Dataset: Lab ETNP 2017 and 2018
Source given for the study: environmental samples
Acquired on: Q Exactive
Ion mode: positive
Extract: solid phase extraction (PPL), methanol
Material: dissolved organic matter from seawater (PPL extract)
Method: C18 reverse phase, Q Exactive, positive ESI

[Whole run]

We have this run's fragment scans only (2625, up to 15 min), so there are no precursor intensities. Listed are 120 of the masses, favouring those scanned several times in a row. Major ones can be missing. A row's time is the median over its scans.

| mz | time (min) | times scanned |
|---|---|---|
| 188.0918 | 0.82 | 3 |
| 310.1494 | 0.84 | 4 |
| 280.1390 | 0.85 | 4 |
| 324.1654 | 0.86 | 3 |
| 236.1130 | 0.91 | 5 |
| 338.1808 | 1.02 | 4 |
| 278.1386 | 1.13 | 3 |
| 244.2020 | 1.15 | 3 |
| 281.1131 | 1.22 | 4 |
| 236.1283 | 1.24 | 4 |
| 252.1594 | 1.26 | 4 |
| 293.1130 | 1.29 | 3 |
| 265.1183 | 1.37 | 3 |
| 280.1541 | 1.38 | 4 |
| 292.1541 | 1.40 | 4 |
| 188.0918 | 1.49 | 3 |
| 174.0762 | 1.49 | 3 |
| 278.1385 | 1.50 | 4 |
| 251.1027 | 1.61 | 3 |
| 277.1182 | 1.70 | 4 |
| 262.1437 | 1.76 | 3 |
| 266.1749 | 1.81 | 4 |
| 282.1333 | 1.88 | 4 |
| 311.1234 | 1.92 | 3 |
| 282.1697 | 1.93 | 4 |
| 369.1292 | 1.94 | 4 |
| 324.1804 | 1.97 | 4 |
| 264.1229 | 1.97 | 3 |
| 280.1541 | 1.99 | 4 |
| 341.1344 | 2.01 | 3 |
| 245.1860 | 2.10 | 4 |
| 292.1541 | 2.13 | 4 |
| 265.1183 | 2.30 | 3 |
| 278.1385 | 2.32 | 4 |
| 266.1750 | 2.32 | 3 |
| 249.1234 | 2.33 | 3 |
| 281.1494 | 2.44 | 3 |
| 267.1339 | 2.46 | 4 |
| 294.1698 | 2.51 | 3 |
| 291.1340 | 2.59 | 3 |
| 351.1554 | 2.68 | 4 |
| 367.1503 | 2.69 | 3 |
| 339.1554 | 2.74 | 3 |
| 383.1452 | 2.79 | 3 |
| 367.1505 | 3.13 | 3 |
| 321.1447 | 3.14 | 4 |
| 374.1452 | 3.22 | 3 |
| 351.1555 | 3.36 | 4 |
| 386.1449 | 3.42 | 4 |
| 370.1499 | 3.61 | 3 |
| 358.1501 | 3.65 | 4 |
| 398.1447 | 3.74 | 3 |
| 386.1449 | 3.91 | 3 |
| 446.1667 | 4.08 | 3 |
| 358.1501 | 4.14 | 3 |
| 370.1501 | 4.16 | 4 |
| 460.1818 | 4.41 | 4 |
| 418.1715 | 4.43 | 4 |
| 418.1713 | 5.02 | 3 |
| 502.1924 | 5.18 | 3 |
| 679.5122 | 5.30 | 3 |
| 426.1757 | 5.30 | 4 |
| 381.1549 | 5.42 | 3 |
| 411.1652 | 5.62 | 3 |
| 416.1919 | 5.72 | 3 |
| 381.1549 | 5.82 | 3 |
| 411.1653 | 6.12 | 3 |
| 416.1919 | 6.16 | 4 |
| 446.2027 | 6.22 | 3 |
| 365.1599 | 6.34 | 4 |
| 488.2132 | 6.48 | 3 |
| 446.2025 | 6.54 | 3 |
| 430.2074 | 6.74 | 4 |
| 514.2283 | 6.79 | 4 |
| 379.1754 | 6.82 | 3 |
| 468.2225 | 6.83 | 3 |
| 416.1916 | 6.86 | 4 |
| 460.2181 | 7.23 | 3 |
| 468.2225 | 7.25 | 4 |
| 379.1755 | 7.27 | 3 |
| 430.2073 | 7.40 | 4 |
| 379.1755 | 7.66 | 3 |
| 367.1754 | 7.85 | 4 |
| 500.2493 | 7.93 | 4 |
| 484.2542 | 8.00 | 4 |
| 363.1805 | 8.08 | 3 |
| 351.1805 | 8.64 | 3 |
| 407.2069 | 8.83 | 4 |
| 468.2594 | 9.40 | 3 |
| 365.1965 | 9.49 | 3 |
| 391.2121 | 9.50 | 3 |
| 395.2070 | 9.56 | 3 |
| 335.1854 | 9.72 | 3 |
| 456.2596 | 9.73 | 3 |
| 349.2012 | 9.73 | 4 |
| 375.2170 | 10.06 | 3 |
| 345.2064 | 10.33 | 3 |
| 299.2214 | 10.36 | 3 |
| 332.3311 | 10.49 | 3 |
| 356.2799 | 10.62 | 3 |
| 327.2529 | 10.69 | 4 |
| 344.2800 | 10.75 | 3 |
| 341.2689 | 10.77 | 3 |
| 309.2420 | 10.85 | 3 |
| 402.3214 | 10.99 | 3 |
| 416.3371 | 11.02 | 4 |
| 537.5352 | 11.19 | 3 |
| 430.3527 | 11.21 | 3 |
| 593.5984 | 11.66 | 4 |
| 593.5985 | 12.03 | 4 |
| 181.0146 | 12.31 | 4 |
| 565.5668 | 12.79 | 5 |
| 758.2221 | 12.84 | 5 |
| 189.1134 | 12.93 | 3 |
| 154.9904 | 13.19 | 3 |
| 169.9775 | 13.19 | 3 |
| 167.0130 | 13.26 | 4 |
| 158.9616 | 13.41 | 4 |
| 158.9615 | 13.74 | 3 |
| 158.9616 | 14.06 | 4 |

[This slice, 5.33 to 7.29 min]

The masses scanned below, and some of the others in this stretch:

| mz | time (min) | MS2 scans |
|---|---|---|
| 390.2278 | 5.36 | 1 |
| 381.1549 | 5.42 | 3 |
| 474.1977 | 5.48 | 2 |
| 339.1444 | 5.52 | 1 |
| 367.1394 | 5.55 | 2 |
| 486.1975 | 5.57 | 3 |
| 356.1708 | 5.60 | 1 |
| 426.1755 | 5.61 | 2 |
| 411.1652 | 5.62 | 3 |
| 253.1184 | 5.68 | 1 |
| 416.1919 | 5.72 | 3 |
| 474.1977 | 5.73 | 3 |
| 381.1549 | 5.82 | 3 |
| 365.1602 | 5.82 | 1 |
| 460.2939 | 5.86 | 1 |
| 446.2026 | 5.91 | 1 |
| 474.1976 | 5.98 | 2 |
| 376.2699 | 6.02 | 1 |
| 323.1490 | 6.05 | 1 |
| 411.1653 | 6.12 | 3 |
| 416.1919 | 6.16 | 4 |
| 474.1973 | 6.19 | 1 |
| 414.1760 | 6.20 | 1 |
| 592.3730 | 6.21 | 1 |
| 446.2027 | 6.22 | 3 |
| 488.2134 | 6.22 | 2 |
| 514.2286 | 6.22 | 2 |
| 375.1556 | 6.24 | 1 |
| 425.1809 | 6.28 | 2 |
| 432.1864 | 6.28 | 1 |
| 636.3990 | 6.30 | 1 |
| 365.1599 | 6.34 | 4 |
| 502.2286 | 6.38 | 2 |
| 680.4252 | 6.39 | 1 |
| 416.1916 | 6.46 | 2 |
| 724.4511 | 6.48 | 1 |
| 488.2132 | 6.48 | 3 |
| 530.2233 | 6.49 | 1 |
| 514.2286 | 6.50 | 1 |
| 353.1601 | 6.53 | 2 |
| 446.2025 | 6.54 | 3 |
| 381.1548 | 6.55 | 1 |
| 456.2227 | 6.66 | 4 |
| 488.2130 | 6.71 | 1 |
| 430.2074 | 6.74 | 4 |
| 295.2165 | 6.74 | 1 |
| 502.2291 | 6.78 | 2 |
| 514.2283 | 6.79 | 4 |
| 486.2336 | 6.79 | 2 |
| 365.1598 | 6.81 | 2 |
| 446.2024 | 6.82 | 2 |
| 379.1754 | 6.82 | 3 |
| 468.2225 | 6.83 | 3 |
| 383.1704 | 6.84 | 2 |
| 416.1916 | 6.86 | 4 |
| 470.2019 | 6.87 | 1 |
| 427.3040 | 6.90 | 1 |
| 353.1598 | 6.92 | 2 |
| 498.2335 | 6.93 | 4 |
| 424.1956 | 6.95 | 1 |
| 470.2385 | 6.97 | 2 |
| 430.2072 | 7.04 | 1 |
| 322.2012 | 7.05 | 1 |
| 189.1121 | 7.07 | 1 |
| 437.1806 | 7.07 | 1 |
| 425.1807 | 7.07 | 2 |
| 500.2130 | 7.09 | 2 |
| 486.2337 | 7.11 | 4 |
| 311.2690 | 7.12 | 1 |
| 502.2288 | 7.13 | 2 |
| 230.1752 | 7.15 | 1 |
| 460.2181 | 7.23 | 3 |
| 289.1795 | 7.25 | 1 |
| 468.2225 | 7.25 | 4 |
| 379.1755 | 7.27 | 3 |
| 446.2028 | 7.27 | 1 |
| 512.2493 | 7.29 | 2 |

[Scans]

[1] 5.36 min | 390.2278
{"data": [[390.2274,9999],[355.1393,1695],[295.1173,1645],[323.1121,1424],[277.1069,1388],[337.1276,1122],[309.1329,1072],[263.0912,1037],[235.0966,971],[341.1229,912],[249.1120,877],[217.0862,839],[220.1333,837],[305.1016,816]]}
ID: Best ion formula, uncertain: C22H32NO5+. This scan alone may not settle the call. (p = 0.84).
Annotated peaks:
217.0862 = C13H13O3+
220.1333 = C13H18NO2+
235.0966 = C13H15O4+
249.1120 = C14H17O4+
263.0912 = C14H15O5+
277.1069 = C15H17O5+
390.2274 = C22H32NO5+ (precursor)

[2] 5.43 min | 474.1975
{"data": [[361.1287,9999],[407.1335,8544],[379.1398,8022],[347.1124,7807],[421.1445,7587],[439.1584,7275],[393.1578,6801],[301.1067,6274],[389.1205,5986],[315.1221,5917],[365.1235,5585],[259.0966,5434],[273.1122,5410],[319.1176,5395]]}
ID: Likely formula C21H28O11 ([M+NH4]+, ion C21H32NO11+). (p = 0.91).
Annotated peaks:
259.0966 = C15H15O4+
315.1221 = C18H19O5+
347.1124 = C18H19O7+
361.1287 = C19H21O7+
365.1235 = C18H21O8+
379.1398 = C19H23O8+
407.1335 = C20H23O9+
439.1584 = C21H27O10+ loss of H2O + NH3

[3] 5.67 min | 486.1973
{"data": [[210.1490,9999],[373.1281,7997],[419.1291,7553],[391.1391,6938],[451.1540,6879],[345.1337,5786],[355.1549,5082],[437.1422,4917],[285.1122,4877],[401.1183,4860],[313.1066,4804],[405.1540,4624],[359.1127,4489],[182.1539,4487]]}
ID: The ion is C22H32NO11+. (p = 1.00).
Annotated peaks:
182.1539 = C11H20NO+
210.1490 = C12H20NO2+
345.1337 = C19H21O6+
355.1549 = C21H23O5+
359.1127 = C19H19O7+
373.1281 = C20H21O7+
391.1391 = C20H23O8+
405.1540 = C21H25O8+

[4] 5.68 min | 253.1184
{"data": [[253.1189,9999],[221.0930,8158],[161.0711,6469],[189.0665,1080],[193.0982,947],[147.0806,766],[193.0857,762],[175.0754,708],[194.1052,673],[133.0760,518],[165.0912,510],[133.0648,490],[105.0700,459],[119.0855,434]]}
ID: Likely formula C12H16N2O4 ([M+H]+, ion C12H17N2O4+). (p = 0.97).
Annotated peaks:
105.0700 = C8H9+
119.0855 = C9H11+
133.0648 = C9H9O+
133.0760 = C8H9N2+
147.0806 = C10H11O+
161.0711 = C9H9N2O+ loss of C3H8O3
165.0912 = C10H13O2+ loss of C2H4N2O2
175.0754 = C11H11O2+ loss of CH6N2O2
189.0665 = C10H9N2O2+
193.0857 = C11H13O3+ loss of CH4N2O
221.0930 = C11H13N2O3+ loss of CH4O
253.1189 = C12H17N2O4+ (precursor)
Structure candidates for C12H16N2O4 [M+H]+, most likely first:
methyl 3-[5-(3-methoxy-3-oxopropyl)pyrazin-2-yl]propanoate, COC(=O)CCc1cnc(CCC(=O)OC)cn1, p=0.11
not listed, p=0.89

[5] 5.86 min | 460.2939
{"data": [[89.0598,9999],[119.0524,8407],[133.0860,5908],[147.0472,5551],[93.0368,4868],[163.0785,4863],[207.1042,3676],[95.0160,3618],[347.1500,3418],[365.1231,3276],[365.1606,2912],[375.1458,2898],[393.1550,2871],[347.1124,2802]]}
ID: Low-mass fragments fit 133.0860 C6H13O3+, 89.0598 C4H9O2+. Commonly read as 133.0860 (polyethylene glycol unit), 89.0598 (polyethylene glycol unit), though other structures fit.

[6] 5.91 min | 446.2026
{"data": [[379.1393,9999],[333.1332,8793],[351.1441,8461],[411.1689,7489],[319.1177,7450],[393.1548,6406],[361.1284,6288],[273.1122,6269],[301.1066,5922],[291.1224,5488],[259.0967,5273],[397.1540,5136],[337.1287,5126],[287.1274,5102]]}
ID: Likely formula C20H28O10 ([M+NH4]+, ion C20H32NO10+). (p = 0.98).
Annotated peaks:
287.1274 = C17H19O4+
301.1066 = C17H17O5+
319.1177 = C17H19O6+
333.1332 = C18H21O6+
337.1287 = C17H21O7+
351.1441 = C18H23O7+
361.1284 = C19H21O7+
379.1393 = C19H23O8+
393.1548 = C20H25O8+ loss of 2 H2O + NH3

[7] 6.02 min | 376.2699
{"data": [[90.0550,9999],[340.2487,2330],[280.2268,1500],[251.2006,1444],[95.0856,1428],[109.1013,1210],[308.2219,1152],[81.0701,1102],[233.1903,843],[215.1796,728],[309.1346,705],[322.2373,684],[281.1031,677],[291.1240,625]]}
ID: Likely formula C19H37NO6 ([M+H]+, ion C19H38NO6+). (p = 0.95).
Annotated peaks:
81.0701 = C6H9+
90.0550 = C3H8NO2+
95.0856 = C7H11+
109.1013 = C8H13+
215.1796 = C16H23+
233.1903 = C16H25O+
251.2006 = C16H27O2+
280.2268 = C17H30NO2+
308.2219 = C18H30NO3+
322.2373 = C19H32NO3+ loss of 3 H2O
340.2487 = C19H34NO4+ loss of 2 H2O

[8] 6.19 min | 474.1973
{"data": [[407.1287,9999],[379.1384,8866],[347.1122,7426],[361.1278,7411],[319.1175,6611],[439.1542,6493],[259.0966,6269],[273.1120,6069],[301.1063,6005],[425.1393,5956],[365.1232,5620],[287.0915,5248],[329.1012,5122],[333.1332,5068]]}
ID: Likely formula C21H28O11 ([M+NH4]+, ion C21H32NO11+). (p = 0.91).
Annotated peaks:
259.0966 = C15H15O4+
329.1012 = C18H17O6+
333.1332 = C18H21O6+
347.1122 = C18H19O7+
361.1278 = C19H21O7+
365.1232 = C18H21O8+
379.1384 = C19H23O8+

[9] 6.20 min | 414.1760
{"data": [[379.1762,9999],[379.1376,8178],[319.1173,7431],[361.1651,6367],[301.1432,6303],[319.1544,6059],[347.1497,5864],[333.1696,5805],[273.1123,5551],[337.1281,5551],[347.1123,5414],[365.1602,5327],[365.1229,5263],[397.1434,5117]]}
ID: Likely formula C19H24O9 ([M+NH4]+, ion C19H28NO9+). (p = 1.00).
Annotated peaks:
273.1123 = C16H17O4+
301.1432 = C18H21O4+
319.1173 = C17H19O6+
319.1544 = C18H23O5+ loss of CH5NO4
337.1281 = C17H21O7+ loss of C2H7NO2
347.1123 = C18H19O7+
365.1229 = C18H21O8+
379.1376 = C19H23O8+ loss of H2O + NH3

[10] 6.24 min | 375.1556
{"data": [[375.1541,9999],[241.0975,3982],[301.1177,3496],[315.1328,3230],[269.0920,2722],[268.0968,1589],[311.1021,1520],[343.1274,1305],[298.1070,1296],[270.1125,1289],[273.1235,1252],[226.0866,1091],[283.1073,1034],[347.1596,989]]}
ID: Likely formula C19H22N2O6 ([M+H]+, ion C19H23N2O6+). (p = 0.92).
Annotated peaks:
226.0866 = C14H12NO2+
241.0975 = C14H13N2O2+
268.0968 = C16H14NO3+
269.0920 = C15H13N2O3+
270.1125 = C16H16NO3+
273.1235 = C15H17N2O3+
283.1073 = C16H15N2O3+ loss of C3H8O3
298.1070 = C17H16NO4+ loss of C2H7NO2
301.1177 = C16H17N2O4+ loss of C3H6O2
311.1021 = C17H15N2O4+
315.1328 = C17H19N2O4+ loss of C2H4O2
347.1596 = C18H23N2O5+ loss of CO
375.1541 = C19H23N2O6+ (precursor)

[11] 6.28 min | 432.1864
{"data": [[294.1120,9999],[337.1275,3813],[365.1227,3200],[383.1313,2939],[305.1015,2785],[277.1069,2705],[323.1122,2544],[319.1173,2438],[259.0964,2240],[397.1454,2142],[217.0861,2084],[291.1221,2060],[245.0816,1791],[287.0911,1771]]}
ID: Likely formula C19H26O10 ([M+NH4]+, ion C19H30NO10+). (p = 0.93).
Annotated peaks:
217.0861 = C13H13O3+
287.0911 = C16H15O5+
291.1221 = C16H19O5+
305.1015 = C16H17O6+
319.1173 = C17H19O6+
323.1122 = C16H19O7+
337.1275 = C17H21O7+
365.1227 = C18H21O8+

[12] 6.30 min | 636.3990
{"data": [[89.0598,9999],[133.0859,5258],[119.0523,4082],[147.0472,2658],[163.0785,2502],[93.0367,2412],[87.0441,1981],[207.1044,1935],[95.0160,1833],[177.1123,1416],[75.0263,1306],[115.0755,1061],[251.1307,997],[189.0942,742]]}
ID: Low-mass fragments fit 133.0859 C6H13O3+, 115.0755 C6H11O2+, 89.0598 C4H9O2+, 87.0441 C4H7O2+. Commonly read as 133.0859 (polyethylene glycol unit), 89.0598 (polyethylene glycol unit), though other structures fit.

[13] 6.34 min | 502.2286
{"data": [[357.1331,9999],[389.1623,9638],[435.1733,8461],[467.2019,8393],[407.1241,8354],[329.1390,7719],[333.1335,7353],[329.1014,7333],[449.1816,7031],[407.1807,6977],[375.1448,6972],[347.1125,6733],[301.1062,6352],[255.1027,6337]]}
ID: Best ion formula, uncertain: C23H36NO11+. This ion alone may not settle the call.

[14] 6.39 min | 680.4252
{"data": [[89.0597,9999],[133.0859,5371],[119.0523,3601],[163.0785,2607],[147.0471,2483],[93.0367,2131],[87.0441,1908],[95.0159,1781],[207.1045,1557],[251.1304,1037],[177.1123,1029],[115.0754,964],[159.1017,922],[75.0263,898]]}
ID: Low-mass fragments fit 159.1017 C8H15O3+, 133.0859 C6H13O3+, 115.0754 C6H11O2+, 89.0597 C4H9O2+, 87.0441 C4H7O2+. Commonly read as 133.0859 (polyethylene glycol unit), 89.0597 (polyethylene glycol unit), though other structures fit.

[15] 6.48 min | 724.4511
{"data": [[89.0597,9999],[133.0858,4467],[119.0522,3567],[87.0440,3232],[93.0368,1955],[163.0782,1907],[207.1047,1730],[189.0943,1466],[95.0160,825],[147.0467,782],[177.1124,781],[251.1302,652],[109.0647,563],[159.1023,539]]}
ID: Low-mass fragments fit 133.0858 C6H13O3+, 109.0647 C7H9O+, 89.0597 C4H9O2+, 87.0440 C4H7O2+. Commonly read as 133.0858 (polyethylene glycol unit), 89.0597 (polyethylene glycol unit), though other structures fit.

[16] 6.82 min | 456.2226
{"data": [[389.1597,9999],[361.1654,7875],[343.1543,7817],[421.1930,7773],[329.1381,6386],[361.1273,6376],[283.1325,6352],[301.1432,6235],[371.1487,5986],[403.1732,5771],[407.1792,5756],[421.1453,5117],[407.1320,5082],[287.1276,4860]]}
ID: The ion is C22H34NO9+.

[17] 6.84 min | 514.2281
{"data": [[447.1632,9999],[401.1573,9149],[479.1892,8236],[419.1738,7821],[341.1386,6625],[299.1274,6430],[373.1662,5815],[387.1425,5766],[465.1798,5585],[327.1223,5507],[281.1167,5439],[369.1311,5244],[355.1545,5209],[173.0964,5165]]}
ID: Best ion formula, uncertain: C24H36NO11+.

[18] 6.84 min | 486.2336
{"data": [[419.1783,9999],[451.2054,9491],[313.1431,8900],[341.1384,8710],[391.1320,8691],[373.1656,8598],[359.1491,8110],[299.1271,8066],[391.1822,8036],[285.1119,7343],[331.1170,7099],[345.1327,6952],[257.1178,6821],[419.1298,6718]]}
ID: The ion is C23H36NO10+. Some main peaks are unassigned, so the spectrum may be mixed.

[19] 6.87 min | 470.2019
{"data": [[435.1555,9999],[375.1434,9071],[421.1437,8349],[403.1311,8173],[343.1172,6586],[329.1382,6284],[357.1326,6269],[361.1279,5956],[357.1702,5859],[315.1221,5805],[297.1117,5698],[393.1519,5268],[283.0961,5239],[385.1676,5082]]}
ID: Likely formula C22H28O10 ([M+NH4]+, ion C22H32NO10+). (p = 0.97).
Annotated peaks:
329.1382 = C19H21O5+
343.1172 = C19H19O6+
357.1326 = C20H21O6+
357.1702 = C21H25O5+
361.1279 = C19H21O7+
375.1434 = C20H23O7+

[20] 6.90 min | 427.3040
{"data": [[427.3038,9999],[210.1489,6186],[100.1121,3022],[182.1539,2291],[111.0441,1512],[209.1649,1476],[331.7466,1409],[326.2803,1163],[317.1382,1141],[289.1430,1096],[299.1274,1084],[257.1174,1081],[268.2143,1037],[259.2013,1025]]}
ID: Low-mass fragments fit 111.0441 C6H7O2+, 100.1121 C6H14N+.

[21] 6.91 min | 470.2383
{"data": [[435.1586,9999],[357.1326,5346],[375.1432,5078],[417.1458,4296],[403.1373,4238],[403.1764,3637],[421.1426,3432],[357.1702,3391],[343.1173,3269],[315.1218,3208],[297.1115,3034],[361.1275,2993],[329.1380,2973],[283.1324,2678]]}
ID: Likely formula C23H32O9 ([M+NH4]+, ion C23H36NO9+). Some main peaks are unassigned, so the spectrum may be mixed.

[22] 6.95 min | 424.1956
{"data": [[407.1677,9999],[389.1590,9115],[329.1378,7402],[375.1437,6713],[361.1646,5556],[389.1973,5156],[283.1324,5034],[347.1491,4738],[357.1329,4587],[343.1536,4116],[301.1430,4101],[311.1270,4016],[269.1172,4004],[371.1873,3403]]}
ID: Likely formula C21H26O8 ([M+NH4]+, ion C21H30NO8+). (p = 0.97).
Annotated peaks:
283.1324 = C18H19O3+
301.1430 = C18H21O4+
311.1270 = C19H19O4+
329.1378 = C19H21O5+
343.1536 = C20H23O5+
347.1491 = C19H23O6+ loss of C2H7NO2
357.1329 = C20H21O6+
361.1646 = C20H25O6+ loss of CH5NO2
375.1437 = C20H23O7+
389.1590 = C21H25O7+ loss of H2O + NH3

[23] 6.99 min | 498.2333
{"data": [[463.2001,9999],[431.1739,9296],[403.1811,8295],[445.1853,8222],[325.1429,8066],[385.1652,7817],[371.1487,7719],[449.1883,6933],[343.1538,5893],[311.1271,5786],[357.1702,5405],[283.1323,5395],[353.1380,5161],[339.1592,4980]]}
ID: Best ion formula, uncertain: C24H36NO10+. This scan alone may not settle the call.

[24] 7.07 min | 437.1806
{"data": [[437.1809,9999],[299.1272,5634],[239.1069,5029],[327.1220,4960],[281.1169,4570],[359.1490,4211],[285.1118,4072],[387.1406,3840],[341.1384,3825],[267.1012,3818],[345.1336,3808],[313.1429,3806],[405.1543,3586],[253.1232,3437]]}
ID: Best ion formula, uncertain: C22H29O9+. (p = 0.81).
Annotated peaks:
239.1069 = C16H15O2+
253.1232 = C17H17O2+
285.1118 = C17H17O4+
299.1272 = C18H19O4+
313.1429 = C19H21O4+
327.1220 = C19H19O5+
341.1384 = C20H21O5+
345.1336 = C19H21O6+ loss of C3H8O3
359.1490 = C20H23O6+ loss of C2H6O3
405.1543 = C21H25O8+ loss of CH4O
437.1809 = C22H29O9+ (precursor)

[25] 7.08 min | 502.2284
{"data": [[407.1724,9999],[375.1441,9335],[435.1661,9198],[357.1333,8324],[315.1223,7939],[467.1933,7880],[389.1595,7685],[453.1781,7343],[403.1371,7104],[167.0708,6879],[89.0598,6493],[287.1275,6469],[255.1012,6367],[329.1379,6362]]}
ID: Likely calcium adduct ion: CaC18H39N4O8Na+. (p = 0.50)

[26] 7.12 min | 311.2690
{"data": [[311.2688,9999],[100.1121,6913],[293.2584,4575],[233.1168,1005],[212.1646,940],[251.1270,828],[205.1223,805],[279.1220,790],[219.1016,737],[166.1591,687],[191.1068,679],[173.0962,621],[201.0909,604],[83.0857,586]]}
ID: Best ion formula, uncertain: C18H35N2O2+. (p = 0.56).
Annotated peaks:
83.0857 = C6H11+
100.1121 = C6H14N+
166.1591 = C11H20N+
212.1646 = C12H22NO2+ loss of C6H13N
293.2584 = C18H33N2O+ loss of H2O
311.2688 = C18H35N2O2+ (precursor)

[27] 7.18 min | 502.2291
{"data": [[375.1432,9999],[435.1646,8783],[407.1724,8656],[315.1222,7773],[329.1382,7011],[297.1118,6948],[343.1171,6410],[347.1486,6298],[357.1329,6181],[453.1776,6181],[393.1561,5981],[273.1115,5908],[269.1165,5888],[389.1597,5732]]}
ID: Likely calcium adduct ion: CaC18H39N4O8Na+. (p = 0.50)

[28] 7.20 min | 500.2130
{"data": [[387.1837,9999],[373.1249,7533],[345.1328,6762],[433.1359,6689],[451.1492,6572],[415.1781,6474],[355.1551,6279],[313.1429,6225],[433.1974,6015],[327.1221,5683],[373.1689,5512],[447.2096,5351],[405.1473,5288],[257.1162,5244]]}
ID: The ion is C23H34NO11+. This scan alone may not settle the call.

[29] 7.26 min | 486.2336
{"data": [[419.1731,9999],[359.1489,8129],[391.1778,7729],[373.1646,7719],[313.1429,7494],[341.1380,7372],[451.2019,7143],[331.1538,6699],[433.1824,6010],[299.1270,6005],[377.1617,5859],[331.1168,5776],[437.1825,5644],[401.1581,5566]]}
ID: Likely formula C23H32O10 ([M+NH4]+, ion C23H36NO10+).

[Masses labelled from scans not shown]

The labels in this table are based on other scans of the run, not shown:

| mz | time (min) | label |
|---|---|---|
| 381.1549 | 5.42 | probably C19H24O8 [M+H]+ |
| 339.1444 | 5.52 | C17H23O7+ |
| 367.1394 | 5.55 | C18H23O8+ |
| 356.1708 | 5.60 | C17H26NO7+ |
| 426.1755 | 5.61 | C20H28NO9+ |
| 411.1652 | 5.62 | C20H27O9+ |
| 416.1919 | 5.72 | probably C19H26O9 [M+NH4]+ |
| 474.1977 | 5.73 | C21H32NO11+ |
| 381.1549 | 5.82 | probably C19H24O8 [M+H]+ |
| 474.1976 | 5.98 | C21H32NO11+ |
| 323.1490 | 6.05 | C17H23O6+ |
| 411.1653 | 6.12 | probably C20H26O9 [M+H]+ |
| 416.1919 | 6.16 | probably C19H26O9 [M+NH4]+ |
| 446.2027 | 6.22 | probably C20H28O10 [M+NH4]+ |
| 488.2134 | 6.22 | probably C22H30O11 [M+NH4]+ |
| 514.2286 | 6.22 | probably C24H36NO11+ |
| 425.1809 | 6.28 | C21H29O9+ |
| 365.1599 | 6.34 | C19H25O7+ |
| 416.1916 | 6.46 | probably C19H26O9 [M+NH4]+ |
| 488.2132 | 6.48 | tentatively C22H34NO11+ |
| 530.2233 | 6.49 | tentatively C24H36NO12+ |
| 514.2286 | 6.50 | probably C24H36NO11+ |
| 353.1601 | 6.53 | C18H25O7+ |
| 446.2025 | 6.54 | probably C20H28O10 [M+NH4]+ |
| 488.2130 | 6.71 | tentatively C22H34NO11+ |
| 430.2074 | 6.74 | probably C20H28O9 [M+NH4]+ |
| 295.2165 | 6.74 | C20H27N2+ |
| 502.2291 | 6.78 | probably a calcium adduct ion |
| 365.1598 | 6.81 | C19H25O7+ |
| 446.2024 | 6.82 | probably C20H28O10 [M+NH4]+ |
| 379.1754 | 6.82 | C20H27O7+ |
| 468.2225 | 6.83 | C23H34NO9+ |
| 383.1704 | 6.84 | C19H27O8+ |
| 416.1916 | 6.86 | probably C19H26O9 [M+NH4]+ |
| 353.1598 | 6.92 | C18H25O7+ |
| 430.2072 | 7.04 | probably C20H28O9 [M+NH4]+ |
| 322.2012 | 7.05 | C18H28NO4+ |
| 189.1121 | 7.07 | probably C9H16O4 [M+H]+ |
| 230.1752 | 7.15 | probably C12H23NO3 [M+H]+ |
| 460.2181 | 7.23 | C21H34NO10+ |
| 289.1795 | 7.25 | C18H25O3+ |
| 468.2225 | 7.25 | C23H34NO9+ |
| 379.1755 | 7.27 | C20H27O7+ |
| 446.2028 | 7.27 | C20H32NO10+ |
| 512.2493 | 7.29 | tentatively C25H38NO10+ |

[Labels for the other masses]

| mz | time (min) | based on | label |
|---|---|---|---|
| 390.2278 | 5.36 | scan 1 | tentatively C22H32NO5+ |
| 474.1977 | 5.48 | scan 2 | probably C21H28O11 [M+NH4]+ |
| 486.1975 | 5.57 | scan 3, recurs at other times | C22H32NO11+ (perhaps background, or a peak's tail) |
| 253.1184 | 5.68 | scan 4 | probably C12H16N2O4 [M+H]+ |
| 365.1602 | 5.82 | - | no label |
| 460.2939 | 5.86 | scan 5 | no label |
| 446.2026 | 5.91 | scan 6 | probably C20H28O10 [M+NH4]+ |
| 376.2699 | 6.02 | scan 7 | probably C19H37NO6 [M+H]+ |
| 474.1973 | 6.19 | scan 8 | probably C21H28O11 [M+NH4]+ |
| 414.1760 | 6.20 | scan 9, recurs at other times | probably C19H24O9 [M+NH4]+ (perhaps background, or a peak's tail) |
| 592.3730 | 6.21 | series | probably an ethoxylated polymer, one of a series with steps of C2H4O |
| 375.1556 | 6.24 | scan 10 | probably C19H22N2O6 [M+H]+ |
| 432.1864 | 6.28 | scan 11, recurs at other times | probably C19H26O10 [M+NH4]+ (perhaps background, or a peak's tail) |
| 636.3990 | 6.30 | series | probably an ethoxylated polymer, one of a series with steps of C2H4O |
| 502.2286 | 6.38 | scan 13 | tentatively C23H36NO11+ |
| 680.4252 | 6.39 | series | probably an ethoxylated polymer, one of a series with steps of C2H4O |
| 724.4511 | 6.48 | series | probably an ethoxylated polymer, one of a series with steps of C2H4O |
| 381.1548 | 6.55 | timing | probably [M+H-H2O]+ of the molecule that gives 416.1916 (C19H26O9) |
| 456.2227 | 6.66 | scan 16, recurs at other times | probably C22H34NO9+ (perhaps background, or a peak's tail) |
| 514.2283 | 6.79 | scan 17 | tentatively C24H36NO11+ |
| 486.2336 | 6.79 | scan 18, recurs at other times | probably C23H36NO10+ (the spectrum may be mixed) (perhaps background, or a peak's tail) |
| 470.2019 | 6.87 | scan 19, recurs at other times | probably C22H28O10 [M+NH4]+ (perhaps background, or a peak's tail) |
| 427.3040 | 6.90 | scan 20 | no label |
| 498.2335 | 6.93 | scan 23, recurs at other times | tentatively C24H36NO10+ (perhaps background, or a peak's tail) |
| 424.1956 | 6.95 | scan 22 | probably C21H26O8 [M+NH4]+ |
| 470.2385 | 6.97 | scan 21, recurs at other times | probably C23H32O9 [M+NH4]+ (the spectrum may be mixed) (perhaps background, or a peak's tail) |
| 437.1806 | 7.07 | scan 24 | tentatively C22H29O9+ |
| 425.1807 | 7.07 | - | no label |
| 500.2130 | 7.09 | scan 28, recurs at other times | probably C23H34NO11+ (perhaps background, or a peak's tail) |
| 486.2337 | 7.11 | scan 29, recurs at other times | probably C23H32O10 [M+NH4]+ (perhaps background, or a peak's tail) |
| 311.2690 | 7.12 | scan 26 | tentatively C18H35N2O2+ |
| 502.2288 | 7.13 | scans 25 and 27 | probably a calcium adduct ion |

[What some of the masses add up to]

- At 6.46 min, 2 masses probably come from one molecule, C19H26O9: 416.1916 [M+NH4]+ and 381.1548 [M+H-H2O]+.